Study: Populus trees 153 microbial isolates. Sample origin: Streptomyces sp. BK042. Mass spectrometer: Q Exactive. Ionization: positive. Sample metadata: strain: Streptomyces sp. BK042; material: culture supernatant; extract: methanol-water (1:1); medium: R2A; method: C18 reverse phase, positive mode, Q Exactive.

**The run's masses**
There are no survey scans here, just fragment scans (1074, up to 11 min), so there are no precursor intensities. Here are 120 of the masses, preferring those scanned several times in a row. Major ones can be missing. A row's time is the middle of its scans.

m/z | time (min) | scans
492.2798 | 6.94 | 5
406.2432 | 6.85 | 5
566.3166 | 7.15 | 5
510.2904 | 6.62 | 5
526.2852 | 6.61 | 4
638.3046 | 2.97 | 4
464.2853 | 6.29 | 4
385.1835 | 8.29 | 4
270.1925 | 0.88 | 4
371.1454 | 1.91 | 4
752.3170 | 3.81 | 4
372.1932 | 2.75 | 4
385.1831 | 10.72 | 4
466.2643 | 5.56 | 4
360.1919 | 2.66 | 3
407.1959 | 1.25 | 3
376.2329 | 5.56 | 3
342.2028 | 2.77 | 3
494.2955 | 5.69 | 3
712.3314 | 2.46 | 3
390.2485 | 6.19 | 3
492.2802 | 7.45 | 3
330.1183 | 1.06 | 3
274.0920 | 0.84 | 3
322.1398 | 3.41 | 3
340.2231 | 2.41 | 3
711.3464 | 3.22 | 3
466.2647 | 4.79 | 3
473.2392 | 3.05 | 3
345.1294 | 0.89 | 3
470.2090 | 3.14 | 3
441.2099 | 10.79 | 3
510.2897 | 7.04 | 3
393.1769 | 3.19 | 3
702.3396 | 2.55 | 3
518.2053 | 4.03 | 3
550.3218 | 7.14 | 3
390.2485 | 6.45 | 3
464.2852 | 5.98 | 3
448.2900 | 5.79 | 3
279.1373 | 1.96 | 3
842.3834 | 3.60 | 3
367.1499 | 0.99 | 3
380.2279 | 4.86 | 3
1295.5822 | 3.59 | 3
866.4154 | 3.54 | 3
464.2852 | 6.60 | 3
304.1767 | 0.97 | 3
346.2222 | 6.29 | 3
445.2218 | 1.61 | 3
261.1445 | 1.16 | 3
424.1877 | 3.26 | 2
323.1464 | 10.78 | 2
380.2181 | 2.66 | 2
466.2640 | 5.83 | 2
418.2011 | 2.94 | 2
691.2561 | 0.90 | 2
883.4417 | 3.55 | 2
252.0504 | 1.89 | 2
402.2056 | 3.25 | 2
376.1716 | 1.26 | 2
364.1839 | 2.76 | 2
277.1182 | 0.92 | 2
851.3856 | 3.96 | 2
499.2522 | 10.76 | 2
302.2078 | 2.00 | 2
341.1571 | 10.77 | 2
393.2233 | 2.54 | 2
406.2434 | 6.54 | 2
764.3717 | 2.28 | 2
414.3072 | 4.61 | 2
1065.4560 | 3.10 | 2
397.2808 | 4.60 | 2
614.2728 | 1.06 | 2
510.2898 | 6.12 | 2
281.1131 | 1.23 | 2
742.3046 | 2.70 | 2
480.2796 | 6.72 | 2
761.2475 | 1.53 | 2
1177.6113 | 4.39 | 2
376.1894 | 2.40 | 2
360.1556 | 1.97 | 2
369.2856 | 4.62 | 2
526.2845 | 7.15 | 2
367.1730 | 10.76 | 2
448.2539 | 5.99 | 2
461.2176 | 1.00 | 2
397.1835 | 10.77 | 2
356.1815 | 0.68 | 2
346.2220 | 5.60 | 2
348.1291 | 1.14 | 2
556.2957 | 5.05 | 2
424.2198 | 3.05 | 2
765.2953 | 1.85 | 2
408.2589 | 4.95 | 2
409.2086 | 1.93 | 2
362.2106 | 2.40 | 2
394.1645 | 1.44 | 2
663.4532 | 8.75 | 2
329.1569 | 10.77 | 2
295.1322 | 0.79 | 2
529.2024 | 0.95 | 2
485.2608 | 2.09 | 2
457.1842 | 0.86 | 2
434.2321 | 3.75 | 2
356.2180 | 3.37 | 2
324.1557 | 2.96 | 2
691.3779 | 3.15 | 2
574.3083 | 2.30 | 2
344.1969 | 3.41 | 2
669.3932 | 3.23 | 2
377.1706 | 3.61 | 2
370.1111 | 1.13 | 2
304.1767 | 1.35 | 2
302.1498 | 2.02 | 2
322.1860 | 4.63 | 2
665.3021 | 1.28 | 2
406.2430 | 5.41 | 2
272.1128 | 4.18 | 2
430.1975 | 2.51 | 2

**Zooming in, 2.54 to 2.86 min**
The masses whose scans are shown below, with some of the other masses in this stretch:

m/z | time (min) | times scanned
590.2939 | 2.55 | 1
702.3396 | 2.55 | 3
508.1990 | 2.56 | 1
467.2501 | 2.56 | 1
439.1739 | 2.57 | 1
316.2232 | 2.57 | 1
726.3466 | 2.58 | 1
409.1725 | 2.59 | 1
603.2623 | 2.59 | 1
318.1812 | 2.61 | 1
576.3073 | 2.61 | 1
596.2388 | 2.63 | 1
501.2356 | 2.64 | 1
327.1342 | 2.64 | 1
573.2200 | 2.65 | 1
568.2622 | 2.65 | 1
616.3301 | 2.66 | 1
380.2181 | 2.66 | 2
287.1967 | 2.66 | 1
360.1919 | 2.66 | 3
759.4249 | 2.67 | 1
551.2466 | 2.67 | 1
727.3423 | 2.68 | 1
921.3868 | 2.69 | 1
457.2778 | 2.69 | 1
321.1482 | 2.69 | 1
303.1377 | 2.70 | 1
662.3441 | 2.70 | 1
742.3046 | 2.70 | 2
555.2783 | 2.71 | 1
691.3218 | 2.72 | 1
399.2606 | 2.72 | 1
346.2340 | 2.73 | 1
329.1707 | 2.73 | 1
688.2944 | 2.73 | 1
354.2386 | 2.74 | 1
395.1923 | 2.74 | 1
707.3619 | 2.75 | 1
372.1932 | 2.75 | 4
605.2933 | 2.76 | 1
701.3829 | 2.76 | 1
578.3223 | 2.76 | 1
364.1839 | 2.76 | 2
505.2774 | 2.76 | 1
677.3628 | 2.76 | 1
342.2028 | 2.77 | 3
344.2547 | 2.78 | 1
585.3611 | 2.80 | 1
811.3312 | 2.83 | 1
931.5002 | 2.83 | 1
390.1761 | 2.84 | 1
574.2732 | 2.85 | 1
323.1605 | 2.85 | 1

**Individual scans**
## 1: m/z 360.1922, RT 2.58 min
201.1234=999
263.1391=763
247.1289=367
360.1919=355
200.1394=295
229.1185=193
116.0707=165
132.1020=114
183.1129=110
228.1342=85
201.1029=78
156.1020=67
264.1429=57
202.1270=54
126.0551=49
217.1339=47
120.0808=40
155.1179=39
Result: Tentative composition C19H26N3O4+. Possibly formed in the source.
Fragment ions: 360.1919 C19H26N3O4+ (precursor); 263.1391 C14H19N2O3+ loss of C5H7NO; 229.1185 C10H17N2O4+; 228.1342 C10H18N3O3+; 217.1339 C13H17N2O+; 201.1234 C9H17N2O3+; 201.1029 C12H13N2O+; 200.1394 C9H18N3O2+; 183.1129 C9H15N2O2+; 156.1020 C8H14NO2+; 132.1020 C6H14NO2+; 126.0551 C6H8NO2+; 116.0707 C5H10NO2+

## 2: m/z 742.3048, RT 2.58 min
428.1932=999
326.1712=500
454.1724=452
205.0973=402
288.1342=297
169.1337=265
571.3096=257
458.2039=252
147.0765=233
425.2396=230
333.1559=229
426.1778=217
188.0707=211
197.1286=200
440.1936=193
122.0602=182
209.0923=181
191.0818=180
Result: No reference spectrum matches. Candidate ion formulas, none certain: C34H44N7O12+, score 0.11. Fragments with one fitting formula: 169.1337 C9H17N2O+, 147.0765 C5H11N2O3+, 122.0602 C7H8NO+.

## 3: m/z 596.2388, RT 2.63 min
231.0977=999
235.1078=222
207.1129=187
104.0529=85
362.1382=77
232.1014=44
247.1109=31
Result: Likely formula C26H37N5O9S ([M+H]+, ion C26H38N5O9S+).
Fragment ions: 362.1382 C14H24N3O6S+; 235.1078 C12H15N2O3+; 231.0977 C9H15N2O5+; 207.1129 C11H15N2O2+; 104.0529 C4H10NS+

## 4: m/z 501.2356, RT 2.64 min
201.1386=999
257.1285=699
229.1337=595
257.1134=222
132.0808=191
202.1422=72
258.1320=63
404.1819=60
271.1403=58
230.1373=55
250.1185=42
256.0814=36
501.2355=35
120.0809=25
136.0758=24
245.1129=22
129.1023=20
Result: Tentative composition C25H33N4O7+.
Fragment ions: 501.2355 C25H33N4O7+ (precursor); 404.1819 C20H26N3O6+ loss of C5H7NO; 271.1403 C11H19N4O4+; 257.1285 C15H17N2O2+; 257.1134 C11H17N2O5+; 250.1185 C12H16N3O3+; 229.1337 C14H17N2O+; 201.1386 C13H17N2+; 132.0808 C9H10N+

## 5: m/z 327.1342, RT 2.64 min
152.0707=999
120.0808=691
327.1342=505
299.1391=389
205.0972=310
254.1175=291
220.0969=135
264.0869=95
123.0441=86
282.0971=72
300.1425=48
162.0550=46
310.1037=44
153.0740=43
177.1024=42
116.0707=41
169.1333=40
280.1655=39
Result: Likely formula C18H18N2O4 ([M+H]+, ion C18H19N2O4+). Likely class: Carboxylic acids and derivatives.
Fragment ions: 327.1342 C18H19N2O4+ (precursor); 299.1391 C17H19N2O3+ loss of CO; 254.1175 C16H16NO2+ loss of C2H3NO2; 220.0969 C12H14NO3+; 205.0972 C11H13N2O2+; 177.1024 C10H13N2O+; 162.0550 C9H8NO2+; 152.0707 C8H10NO2+; 123.0441 C7H7O2+; 120.0808 C8H10N+; 116.0707 C5H10NO2+
Structure candidates for C18H18N2O4 [M+H]+, most likely first: 0.43 O=C1NC(Cc2ccc(O)c(O)c2)C(=O)NC1Cc1ccccc1; 0.57 not listed

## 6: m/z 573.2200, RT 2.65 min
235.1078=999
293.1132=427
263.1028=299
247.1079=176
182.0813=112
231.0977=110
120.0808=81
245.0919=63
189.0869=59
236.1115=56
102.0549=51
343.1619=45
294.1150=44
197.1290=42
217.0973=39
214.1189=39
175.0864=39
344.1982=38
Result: Tentative composition C27H33N4O10+.
Fragment ions: 343.1619 C14H23N4O6+; 293.1132 C14H17N2O5+; 263.1028 C13H15N2O4+; 247.1079 C13H15N2O3+; 245.0919 C13H13N2O3+; 235.1078 C12H15N2O3+; 231.0977 C9H15N2O5+; 197.1290 C10H17N2O2+; 189.0869 C7H13N2O4+; 182.0813 C9H12NO3+; 120.0808 C8H10N+; 102.0549 C4H8NO2+

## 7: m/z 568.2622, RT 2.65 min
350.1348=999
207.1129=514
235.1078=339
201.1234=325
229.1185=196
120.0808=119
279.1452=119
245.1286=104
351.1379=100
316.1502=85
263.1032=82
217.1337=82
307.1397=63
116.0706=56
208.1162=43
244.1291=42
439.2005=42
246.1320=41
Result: Tentative composition C25H38N5O10+.
Fragment ions: 350.1348 C16H20N3O6+; 316.1502 C13H22N3O6+; 263.1032 C13H15N2O4+; 245.1286 C14H17N2O2+; 244.1291 C10H18N3O4+; 235.1078 C12H15N2O3+; 229.1185 C10H17N2O4+; 217.1337 C13H17N2O+; 207.1129 C11H15N2O2+; 201.1234 C9H17N2O3+; 120.0808 C8H10N+; 116.0706 C5H10NO2+

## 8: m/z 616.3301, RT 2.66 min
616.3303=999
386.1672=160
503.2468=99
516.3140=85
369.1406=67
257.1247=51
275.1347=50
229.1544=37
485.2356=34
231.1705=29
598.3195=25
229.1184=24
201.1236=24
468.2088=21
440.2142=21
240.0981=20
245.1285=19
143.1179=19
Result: Tentative composition C26H46N7O10+.
Fragment ions: 616.3303 C26H46N7O10+ (precursor); 598.3195 C26H44N7O9+ loss of H2O; 516.3140 C22H42N7O7+; 503.2468 C20H35N6O9+; 485.2356 C20H33N6O8+; 468.2088 C20H30N5O8+; 440.2142 C19H30N5O7+; 386.1672 C15H24N5O7+; 369.1406 C15H21N4O7+; 275.1347 C10H19N4O5+; 257.1247 C10H17N4O4+; 245.1285 C14H17N2O2+; 240.0981 C10H14N3O4+; 231.1705 C11H23N2O3+; 229.1544 C11H21N2O3+; 229.1184 C10H17N2O4+; 201.1236 C9H17N2O3+; 143.1179 C7H15N2O+

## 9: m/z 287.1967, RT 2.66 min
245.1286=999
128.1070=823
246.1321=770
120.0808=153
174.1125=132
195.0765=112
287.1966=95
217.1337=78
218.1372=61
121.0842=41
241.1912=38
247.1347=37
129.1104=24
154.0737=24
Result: Likely formula C14H26N2O4 ([M+H]+, ion C14H27N2O4+). Much of the strong signal is not assigned to this ion.

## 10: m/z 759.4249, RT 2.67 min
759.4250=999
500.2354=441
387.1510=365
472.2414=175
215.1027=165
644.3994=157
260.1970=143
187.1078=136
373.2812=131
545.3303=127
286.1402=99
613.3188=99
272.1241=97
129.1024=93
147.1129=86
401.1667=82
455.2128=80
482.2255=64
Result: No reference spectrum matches. Formula: undetermined. Fragments with one fitting formula: 147.1129 C6H15N2O2+, 129.1024 C6H13N2O+.

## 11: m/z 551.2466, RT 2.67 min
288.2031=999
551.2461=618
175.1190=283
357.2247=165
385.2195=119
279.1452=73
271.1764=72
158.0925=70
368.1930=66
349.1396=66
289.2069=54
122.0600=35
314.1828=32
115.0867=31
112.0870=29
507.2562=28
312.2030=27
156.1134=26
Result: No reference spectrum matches. Candidate ion formulas, none certain: C24H35N6O9+, score 0.30. Fragments with one fitting formula: 158.0925 C6H12N3O2+.

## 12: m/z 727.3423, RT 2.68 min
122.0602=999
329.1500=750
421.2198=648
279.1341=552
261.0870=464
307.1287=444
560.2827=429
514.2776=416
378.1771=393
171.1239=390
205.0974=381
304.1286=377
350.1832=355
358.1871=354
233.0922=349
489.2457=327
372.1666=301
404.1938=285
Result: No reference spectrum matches. Formula: undetermined. Fragments with one fitting formula: 171.1239 C7H15N4O+, 122.0602 C7H8NO+.

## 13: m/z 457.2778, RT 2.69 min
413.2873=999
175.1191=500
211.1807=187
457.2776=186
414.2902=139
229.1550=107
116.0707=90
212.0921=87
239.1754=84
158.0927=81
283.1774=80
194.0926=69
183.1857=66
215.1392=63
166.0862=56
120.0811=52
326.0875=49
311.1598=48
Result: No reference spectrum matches. Formula: undetermined. Precursor loses CO2 to 413.2873. Fragments with one fitting formula: 158.0927 C6H12N3O2+, 120.0811 C8H10N+, 116.0707 C5H10NO2+.

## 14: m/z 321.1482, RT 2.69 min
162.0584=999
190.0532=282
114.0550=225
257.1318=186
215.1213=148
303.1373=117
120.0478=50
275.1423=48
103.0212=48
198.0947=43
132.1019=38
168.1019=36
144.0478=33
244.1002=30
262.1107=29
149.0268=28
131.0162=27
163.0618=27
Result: Ion formula C13H25N2O5S+; adduct and structure open. Likely class: Carboxylic acids and derivatives.
Fragment ions: 303.1373 C13H23N2O4S+ loss of H2O; 275.1423 C12H23N2O3S+ loss of CH2O2; 257.1318 C12H21N2O2S+ loss of CH2O2 + H2O; 215.1213 C10H19N2OS+; 198.0947 C10H16NOS+; 190.0532 C7H12NO3S+; 162.0584 C6H12NO2S+; 120.0478 C4H10NOS+; 114.0550 C5H8NO2+; 103.0212 C4H7OS+

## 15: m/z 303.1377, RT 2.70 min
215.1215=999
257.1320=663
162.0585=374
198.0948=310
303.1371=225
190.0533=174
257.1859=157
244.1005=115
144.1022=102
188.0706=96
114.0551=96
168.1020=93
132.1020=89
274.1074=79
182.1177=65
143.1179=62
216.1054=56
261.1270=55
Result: Ion formula C13H23N2O4S+; adduct and structure open.
Fragment ions: 303.1371 C13H23N2O4S+ (precursor); 261.1270 C11H21N2O3S+ loss of C2H2O; 257.1320 C12H21N2O2S+ loss of CH2O2; 244.1005 C11H18NO3S+ loss of C2H5NO; 216.1054 C10H18NO2S+ loss of C3H5NO2; 215.1215 C10H19N2OS+ loss of C3H4O3; 198.0948 C10H16NOS+; 190.0533 C7H12NO3S+; 188.0706 C11H10NO2+; 182.1177 C10H16NO2+; 168.1020 C9H14NO2+; 162.0585 C6H12NO2S+; 144.1022 C7H14NO2+; 143.1179 C7H15N2O+; 132.1020 C6H14NO2+; 114.0551 C5H8NO2+

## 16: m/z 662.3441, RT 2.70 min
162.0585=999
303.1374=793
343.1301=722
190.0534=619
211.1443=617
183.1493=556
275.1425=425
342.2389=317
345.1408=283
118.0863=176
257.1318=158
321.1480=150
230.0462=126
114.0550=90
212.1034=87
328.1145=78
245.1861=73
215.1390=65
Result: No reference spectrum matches. Formula: undetermined. Fragments with one fitting formula: 118.0863 C5H12NO2+, 114.0550 C5H8NO2+.

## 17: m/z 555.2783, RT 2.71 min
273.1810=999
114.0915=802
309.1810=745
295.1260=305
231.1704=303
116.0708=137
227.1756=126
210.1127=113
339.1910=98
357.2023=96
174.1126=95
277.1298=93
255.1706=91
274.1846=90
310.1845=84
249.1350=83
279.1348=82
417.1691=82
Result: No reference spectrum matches. Formula: undetermined. Fragments with one fitting formula: 174.1126 C8H16NO3+, 116.0708 C5H10NO2+, 114.0915 C6H12NO+.

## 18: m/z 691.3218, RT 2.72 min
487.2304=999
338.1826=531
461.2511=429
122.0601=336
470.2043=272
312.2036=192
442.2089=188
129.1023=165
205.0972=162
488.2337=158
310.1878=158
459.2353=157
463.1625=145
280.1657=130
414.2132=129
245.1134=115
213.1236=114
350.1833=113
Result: Tentative composition C34H43N8O8+.
Fragment ions: 487.2304 C23H31N6O6+; 470.2043 C23H28N5O6+; 463.1625 C24H23N4O6+; 461.2511 C22H33N6O5+; 459.2353 C22H31N6O5+; 442.2089 C22H28N5O5+; 350.1833 C16H24N5O4+; 312.2036 C14H26N5O3+; 310.1878 C14H24N5O3+; 280.1657 C14H22N3O3+; 245.1134 C10H17N2O5+; 213.1236 C10H17N2O3+; 205.0972 C11H13N2O2+; 129.1023 C6H13N2O+; 122.0601 C7H8NO+

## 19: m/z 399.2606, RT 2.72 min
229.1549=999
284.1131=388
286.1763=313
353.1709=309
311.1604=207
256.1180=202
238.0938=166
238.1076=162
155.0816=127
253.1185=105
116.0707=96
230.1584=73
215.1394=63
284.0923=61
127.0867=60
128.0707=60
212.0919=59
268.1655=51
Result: Likely formula C19H34N4O5 ([M+H]+, ion C19H35N4O5+).
Fragment ions: 311.1604 C15H23N2O5+ loss of C4H12N2; 286.1763 C13H24N3O4+; 268.1655 C13H22N3O3+; 256.1180 C12H18NO5+; 253.1185 C12H17N2O4+; 238.1076 C12H16NO4+; 229.1549 C11H21N2O3+; 215.1394 C10H19N2O3+; 212.0919 C10H14NO4+; 155.0816 C7H11N2O2+; 128.0707 C6H10NO2+; 127.0867 C6H11N2O+; 116.0707 C5H10NO2+
Structure candidates for C19H34N4O5 [M+H]+, most likely first: 0.04 CC(C)CC(N)C(=O)NCC(=O)N1CCCC1C(=O)NC(CC(C)C)C(=O)O (in silico); 0.03 CCC(C)C(NC(=O)C1CCCN1C(=O)CNC(=O)C(N)CC(C)C)C(=O)O (in silico); 0.03 CCC(C)C(N)C(=O)NCC(=O)N1CCCC1C(=O)NC(CC(C)C)C(=O)O (in silico); 0.90 not listed

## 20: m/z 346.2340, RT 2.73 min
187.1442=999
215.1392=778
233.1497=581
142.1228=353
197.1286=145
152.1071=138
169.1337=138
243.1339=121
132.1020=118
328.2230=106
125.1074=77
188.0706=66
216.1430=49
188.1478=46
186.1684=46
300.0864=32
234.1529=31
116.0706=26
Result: Likely formula C16H31N3O5 ([M+H]+, ion C16H32N3O5+).
Fragment ions: 328.2230 C16H30N3O4+ loss of H2O; 243.1339 C11H19N2O4+; 233.1497 C10H21N2O4+; 215.1392 C10H19N2O3+; 197.1286 C10H17N2O2+; 188.0706 C11H10NO2+; 187.1442 C9H19N2O2+; 169.1337 C9H17N2O+; 152.1071 C9H14NO+; 142.1228 C8H16NO+; 132.1020 C6H14NO2+; 125.1074 C7H13N2+

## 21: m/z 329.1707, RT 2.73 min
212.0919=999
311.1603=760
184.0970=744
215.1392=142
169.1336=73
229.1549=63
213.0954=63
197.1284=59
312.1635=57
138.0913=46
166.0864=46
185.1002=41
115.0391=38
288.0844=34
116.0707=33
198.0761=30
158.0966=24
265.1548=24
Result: Likely formula C15H24N2O6 ([M+H]+, ion C15H25N2O6+).
Fragment ions: 311.1603 C15H23N2O5+ loss of H2O; 229.1549 C11H21N2O3+; 215.1392 C10H19N2O3+; 212.0919 C10H14NO4+; 197.1284 C10H17N2O2+; 184.0970 C9H14NO3+; 169.1336 C9H17N2O+; 166.0864 C9H12NO2+; 138.0913 C8H12NO+
Structure candidates for C15H24N2O6 [M+H]+, most likely first: 0.21 CC(C)C(NC(=O)C1CCCN1C(=O)CCCC(=O)O)C(=O)O (in silico); 0.79 not listed

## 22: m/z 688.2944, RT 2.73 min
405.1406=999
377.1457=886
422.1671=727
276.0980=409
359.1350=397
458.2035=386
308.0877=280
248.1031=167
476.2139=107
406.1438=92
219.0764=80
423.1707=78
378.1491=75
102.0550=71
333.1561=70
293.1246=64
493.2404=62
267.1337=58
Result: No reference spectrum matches. Formula: undetermined. Fragments with one fitting formula: 102.0550 C4H8NO2+.

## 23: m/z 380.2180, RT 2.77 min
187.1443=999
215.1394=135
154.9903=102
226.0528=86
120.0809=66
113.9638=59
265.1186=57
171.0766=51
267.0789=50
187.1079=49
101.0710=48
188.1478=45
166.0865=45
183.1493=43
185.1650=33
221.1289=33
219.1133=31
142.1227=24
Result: Likely formula C19H29N3O5 ([M+H]+, ion C19H30N3O5+).
Fragment ions: 265.1186 C13H17N2O4+; 215.1394 C10H19N2O3+; 187.1443 C9H19N2O2+; 187.1079 C8H15N2O3+; 183.1493 C10H19N2O+; 171.0766 C7H11N2O3+; 166.0865 C9H12NO2+; 120.0809 C8H10N+; 101.0710 C4H9N2O+
Structure candidates for C19H29N3O5 [M+H]+, most likely first: 0.09 Thr-Ile-Phe, CCC(C)C(NC(=O)C(N)C(C)O)C(=O)NC(Cc1ccccc1)C(=O)O; 0.09 Thr-Leu-Phe, CC(C)CC(NC(=O)C(N)C(C)O)C(=O)NC(Cc1ccccc1)C(=O)O; 0.03 Leu-Thr-Phe, CC(C)CC(N)C(=O)NC(C(=O)NC(Cc1ccccc1)C(=O)O)C(C)O; 0.79 not listed

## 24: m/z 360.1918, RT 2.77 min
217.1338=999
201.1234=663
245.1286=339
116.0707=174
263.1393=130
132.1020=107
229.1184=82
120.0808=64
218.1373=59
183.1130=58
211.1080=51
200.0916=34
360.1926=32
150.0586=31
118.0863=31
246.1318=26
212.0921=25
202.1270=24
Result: Likely formula C19H25N3O4 ([M+H]+, ion C19H26N3O4+).
Fragment ions: 360.1926 C19H26N3O4+ (precursor); 263.1393 C14H19N2O3+ loss of C5H7NO; 245.1286 C14H17N2O2+; 229.1184 C10H17N2O4+; 217.1338 C13H17N2O+; 211.1080 C10H15N2O3+; 201.1234 C9H17N2O3+; 183.1130 C9H15N2O2+; 132.1020 C6H14NO2+; 120.0808 C8H10N+; 116.0707 C5H10NO2+
Structure candidates for C19H25N3O4 [M+H]+, most likely first: 0.46 Pro-Phe-Pro, O=C(NC(Cc1ccccc1)C(=O)N1CCCC1C(=O)O)C1CCCN1; 0.19 Phe-Pro-Pro, NC(Cc1ccccc1)C(=O)N1CCCC1C(=O)N1CCCC1C(=O)O; 0.35 not listed

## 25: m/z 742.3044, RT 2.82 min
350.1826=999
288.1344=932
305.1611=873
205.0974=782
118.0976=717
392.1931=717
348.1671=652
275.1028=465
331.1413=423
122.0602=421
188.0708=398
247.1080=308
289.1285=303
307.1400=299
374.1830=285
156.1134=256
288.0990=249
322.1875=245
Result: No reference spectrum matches. Candidate ion formulas, none certain: C34H44N7O12+, score 0.12. Fragments with one fitting formula: 156.1134 C7H14N3O+, 122.0602 C7H8NO+, 118.0976 C4H12N3O+.

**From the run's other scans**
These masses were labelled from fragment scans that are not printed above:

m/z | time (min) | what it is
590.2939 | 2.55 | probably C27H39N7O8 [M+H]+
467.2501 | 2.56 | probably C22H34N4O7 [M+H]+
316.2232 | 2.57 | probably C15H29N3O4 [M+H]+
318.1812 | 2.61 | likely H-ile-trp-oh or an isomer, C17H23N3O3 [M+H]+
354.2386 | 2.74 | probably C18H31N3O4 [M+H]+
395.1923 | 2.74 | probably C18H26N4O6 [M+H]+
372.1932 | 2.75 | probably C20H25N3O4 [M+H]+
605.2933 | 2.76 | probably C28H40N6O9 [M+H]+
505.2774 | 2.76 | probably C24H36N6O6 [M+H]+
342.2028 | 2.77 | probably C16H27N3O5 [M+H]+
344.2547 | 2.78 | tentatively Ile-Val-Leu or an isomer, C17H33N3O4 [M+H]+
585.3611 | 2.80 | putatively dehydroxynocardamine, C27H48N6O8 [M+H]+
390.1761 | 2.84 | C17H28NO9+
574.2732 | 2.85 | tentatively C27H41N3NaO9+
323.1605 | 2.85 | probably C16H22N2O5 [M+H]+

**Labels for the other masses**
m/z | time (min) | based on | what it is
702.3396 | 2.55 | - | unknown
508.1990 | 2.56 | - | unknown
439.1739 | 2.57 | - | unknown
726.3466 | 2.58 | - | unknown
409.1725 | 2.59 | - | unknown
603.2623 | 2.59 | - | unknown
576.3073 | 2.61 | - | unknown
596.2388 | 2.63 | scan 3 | probably C26H37N5O9S [M+H]+
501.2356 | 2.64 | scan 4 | tentatively C25H33N4O7+
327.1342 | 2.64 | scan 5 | probably C18H18N2O4 [M+H]+
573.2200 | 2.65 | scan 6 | tentatively C27H33N4O10+
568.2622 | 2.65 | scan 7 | tentatively C25H38N5O10+
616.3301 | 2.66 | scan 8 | tentatively C26H46N7O10+
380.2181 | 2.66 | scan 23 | probably C19H29N3O5 [M+H]+
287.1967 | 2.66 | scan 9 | probably C14H26N2O4 [M+H]+ (the spectrum may be mixed)
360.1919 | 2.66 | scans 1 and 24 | probably C19H25N3O4 [M+H]+
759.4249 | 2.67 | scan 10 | unknown
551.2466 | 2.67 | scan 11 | unknown
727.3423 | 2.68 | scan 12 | unknown
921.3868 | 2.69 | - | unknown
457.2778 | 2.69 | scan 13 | unknown
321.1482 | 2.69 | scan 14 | C13H25N2O5S+
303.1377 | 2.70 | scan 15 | C13H23N2O4S+
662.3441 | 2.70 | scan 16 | unknown
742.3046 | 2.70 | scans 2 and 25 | unknown
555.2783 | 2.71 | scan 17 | unknown
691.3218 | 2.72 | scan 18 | tentatively C34H43N8O8+
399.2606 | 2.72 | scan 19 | probably C19H34N4O5 [M+H]+
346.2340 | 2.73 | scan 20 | probably C16H31N3O5 [M+H]+
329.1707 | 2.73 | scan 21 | probably C15H24N2O6 [M+H]+
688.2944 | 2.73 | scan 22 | unknown
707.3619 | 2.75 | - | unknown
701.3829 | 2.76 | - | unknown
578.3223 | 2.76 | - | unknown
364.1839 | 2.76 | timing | probably [M+Na]+ of the molecule that gives 342.2028 (C16H27N3O5)
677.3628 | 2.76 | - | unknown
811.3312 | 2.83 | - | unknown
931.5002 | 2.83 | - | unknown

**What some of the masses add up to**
- At 2.77 min, 2 masses probably come from one molecule, C16H27N3O5: 342.2028 [M+H]+ and 364.1839 [M+Na]+.